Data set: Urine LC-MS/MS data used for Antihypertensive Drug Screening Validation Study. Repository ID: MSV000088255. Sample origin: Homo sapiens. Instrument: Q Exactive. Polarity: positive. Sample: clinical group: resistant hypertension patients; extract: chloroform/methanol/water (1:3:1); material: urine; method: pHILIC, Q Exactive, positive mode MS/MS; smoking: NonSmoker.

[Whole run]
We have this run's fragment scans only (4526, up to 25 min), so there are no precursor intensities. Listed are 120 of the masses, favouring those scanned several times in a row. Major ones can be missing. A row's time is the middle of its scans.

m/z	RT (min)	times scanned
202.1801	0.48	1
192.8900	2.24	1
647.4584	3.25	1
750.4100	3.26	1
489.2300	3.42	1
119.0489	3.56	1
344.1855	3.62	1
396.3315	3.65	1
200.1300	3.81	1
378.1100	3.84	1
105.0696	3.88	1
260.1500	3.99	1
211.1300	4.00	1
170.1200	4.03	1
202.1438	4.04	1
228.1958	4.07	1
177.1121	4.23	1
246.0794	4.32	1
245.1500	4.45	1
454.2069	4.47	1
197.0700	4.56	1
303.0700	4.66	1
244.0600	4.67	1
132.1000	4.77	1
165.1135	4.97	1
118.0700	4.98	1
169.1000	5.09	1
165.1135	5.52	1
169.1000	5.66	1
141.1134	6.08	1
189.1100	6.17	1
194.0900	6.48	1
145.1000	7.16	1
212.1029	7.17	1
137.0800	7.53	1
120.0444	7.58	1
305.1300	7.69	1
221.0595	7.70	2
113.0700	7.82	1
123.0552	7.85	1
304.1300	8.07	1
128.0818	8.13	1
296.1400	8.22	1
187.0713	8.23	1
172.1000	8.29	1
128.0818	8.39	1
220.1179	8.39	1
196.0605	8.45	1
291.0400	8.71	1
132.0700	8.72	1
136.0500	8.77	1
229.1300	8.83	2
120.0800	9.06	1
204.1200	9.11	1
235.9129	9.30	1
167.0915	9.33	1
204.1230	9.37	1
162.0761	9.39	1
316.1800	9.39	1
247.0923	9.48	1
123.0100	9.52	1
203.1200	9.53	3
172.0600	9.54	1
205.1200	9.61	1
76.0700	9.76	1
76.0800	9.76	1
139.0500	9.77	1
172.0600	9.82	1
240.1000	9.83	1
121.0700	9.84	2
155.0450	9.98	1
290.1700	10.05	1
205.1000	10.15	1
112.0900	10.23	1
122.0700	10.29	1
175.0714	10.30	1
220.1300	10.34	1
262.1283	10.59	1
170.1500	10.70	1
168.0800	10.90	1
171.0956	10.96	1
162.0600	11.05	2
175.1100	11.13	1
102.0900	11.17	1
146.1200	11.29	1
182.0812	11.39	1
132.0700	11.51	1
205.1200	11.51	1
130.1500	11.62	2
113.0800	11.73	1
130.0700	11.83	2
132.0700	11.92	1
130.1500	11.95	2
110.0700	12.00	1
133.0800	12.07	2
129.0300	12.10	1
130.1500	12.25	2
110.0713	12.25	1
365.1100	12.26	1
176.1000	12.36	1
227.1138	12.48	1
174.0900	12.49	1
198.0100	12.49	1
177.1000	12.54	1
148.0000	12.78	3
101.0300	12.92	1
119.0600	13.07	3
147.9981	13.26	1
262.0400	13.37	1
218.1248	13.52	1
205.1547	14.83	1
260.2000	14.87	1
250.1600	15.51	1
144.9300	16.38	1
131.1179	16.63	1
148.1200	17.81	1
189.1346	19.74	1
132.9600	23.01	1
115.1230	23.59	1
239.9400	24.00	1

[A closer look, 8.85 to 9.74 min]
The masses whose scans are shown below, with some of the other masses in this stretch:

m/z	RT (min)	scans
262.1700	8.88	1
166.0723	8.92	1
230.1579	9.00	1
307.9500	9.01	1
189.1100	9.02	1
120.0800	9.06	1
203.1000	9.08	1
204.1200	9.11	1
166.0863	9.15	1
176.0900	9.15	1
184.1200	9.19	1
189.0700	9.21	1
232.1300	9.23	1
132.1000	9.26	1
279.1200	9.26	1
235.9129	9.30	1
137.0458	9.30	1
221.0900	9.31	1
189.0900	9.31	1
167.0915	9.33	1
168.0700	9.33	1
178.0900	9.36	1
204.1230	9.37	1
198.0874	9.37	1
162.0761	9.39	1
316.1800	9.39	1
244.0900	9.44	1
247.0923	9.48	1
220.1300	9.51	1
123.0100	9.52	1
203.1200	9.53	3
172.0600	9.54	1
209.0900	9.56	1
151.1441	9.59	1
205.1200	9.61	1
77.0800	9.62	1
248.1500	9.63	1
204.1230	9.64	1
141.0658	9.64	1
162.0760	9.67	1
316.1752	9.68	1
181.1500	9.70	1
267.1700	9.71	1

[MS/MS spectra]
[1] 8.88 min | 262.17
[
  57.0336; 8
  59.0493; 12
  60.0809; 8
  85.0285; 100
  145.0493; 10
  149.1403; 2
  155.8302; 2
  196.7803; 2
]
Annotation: Low-mass fragments fit 60.0809 C3H10N+, 59.0493 C3H7O+, 57.0336 C3H5O+.

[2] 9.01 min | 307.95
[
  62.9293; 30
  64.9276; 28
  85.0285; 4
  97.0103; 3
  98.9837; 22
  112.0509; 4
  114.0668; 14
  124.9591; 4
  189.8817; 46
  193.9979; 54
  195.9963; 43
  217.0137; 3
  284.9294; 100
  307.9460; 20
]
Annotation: Likely inorganic or metal-containing ion. (p = 0.80)

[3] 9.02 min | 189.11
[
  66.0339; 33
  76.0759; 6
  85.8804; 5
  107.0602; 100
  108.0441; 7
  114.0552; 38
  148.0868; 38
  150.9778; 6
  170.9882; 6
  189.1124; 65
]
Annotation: Low-mass fragments fit 114.0552 C5H8NO2+, 107.0602 C6H7N2+, 66.0339 C4H4N+.

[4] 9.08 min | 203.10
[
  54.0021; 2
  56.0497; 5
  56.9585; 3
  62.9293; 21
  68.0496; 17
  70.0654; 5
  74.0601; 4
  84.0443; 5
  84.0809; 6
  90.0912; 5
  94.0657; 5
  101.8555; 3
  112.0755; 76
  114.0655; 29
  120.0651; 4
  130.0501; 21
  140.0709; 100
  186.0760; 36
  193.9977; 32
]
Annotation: No confident match or formula.

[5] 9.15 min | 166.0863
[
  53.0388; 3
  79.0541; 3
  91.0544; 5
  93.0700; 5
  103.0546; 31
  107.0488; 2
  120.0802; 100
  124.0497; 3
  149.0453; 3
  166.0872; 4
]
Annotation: Neutral formula C9H11NO2 ([M+H]+); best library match Phenylalanine, SMILES NC(Cc1ccccc1)C(=O)O.
Fragment ions:
- m/z 166.0872 precursor
- m/z 120.0802 C8H10N+ phenylalanine immonium
- m/z 107.0488 C7H7O+
- m/z 103.0546 C8H7+
- m/z 93.0700 C7H9+ from *Cc1ccccc1
- m/z 91.0544 C7H7+ benzyl/tropylium
- m/z 79.0541 C6H7+ from *c1ccccc1
- m/z 53.0388 C4H5+

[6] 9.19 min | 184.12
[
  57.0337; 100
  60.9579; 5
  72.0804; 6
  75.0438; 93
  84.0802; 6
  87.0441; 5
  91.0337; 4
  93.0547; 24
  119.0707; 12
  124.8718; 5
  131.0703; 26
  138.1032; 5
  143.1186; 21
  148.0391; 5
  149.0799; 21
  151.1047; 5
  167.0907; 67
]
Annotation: No confident match or formula.

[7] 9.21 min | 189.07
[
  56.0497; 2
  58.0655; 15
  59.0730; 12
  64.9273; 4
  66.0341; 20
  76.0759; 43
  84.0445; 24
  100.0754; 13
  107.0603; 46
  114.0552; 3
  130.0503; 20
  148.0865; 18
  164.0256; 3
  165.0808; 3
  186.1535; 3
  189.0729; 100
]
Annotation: Low-mass fragments fit 114.0552 C5H8NO2+, 100.0754 C5H10NO+, 84.0445 C4H6NO+, 76.0759 C3H10NO+, 66.0341 C4H4N+, 58.0655 C3H8N+.

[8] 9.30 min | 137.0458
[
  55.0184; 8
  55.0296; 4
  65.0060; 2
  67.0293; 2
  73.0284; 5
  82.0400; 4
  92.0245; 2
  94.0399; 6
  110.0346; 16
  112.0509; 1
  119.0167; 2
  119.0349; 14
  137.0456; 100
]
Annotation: C5H4N4O, seen as [M+H]+. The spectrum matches Hypoxanthine, Oc1ncnc2[nH]cnc12 (MSI level 2).
Fragment ions:
- m/z 137.0456 precursor
- m/z 119.0349 C5H3N4+
- m/z 110.0346 C4H4N3O+
- m/z 94.0399 C4H4N3+
- m/z 92.0245 C4H2N3+
- m/z 82.0400 C3H4N3+
- m/z 67.0293 C3H3N2+
- m/z 55.0296 C2H3N2+

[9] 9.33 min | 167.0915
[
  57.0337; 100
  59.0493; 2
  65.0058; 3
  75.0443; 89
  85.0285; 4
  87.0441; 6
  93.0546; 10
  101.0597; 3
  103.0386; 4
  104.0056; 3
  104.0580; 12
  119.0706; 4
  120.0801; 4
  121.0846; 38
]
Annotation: Low-mass fragments fit 93.0546 C3H9O3+, 75.0443 C3H7O2+.

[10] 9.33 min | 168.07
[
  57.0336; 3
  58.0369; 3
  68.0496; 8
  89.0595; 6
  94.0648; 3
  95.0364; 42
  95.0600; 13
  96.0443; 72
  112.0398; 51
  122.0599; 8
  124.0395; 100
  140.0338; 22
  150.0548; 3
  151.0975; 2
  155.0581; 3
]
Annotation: Low-mass fragments fit 95.0600 C5H7N2+, 89.0595 C4H9O2+.

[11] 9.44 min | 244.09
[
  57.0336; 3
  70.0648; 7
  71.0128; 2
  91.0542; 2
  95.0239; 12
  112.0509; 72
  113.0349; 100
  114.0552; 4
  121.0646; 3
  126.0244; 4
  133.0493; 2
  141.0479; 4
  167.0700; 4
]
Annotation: Not annotated.

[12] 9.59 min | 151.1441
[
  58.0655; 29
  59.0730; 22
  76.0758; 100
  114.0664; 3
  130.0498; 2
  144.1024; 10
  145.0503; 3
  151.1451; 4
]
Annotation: Possibly a dimer of the ion at 76.0758. Low-mass fragments fit 76.0758 C3H10NO+.

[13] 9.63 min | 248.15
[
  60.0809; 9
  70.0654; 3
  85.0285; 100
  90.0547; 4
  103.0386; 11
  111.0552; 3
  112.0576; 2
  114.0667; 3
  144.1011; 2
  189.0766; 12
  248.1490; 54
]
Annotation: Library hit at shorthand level: CAR 4:0;O | C11H21NO5 | [M+H]+.
Fragment ions:
- m/z 248.1490 precursor
- m/z 189.0766 C8H13O5+
- m/z 144.1011 C7H14NO2+
- m/z 103.0386 C4H7O3+
- m/z 85.0285 C4H5O2+
- m/z 60.0809 C3H10N+

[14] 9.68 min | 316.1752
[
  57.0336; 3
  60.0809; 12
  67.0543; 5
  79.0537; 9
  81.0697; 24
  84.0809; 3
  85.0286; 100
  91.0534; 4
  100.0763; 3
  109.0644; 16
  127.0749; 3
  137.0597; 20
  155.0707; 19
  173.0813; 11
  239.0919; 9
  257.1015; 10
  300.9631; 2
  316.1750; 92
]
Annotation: acylcarnitine; CAR 8:2;O2; C15H25NO6; [M+H]+.
Fragment ions:
- m/z 316.1750 precursor
- m/z 257.1015 C12H17O6+
- m/z 239.0919 C12H15O5+
- m/z 173.0813 C8H13O4+
- m/z 155.0707 C8H11O3+
- m/z 137.0597 C8H9O2+
- m/z 109.0644 C7H9O+
- m/z 85.0286 C4H5O2+
- m/z 81.0697 C6H9+
- m/z 79.0537 C6H7+
- m/z 67.0543 C5H7+
- m/z 60.0809 C3H10N+

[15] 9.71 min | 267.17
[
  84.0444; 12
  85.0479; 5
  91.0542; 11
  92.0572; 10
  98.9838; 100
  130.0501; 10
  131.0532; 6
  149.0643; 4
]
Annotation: Low-mass fragments fit 130.0501 C5H8NO3+, 91.0542 C7H7+, 84.0444 C4H6NO+.

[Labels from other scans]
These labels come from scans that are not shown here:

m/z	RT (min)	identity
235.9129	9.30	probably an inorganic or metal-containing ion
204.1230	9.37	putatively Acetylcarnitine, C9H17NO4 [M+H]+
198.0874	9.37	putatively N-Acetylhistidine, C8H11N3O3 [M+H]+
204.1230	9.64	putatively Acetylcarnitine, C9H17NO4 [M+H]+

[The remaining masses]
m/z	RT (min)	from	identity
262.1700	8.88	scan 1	no label
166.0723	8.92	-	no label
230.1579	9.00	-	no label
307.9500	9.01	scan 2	probably an inorganic or metal-containing ion
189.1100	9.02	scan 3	no label
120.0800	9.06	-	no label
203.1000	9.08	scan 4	no label
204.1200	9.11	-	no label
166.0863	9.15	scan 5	putatively Phenylalanine, C9H11NO2 [M+H]+
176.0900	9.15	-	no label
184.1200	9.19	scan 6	no label
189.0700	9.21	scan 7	no label
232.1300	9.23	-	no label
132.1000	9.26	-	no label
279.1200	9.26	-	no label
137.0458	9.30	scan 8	putatively Hypoxanthine, C5H4N4O [M+H]+
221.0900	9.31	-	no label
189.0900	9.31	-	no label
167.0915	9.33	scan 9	no label
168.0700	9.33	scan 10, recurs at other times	no label (perhaps background, or a peak's tail)
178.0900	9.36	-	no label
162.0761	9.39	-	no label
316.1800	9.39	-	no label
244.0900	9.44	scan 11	no label
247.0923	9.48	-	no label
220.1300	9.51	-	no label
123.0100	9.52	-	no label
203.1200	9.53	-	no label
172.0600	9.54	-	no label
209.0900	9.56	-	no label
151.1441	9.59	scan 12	no label
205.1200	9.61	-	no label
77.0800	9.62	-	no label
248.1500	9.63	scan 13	putatively CAR 4:0;O, C11H21NO5 [M+H]+
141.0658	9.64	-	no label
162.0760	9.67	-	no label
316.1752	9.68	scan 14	CAR 8:2;O2, C15H25NO6 [M+H]+
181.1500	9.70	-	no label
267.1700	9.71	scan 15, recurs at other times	no label (perhaps background, or a peak's tail)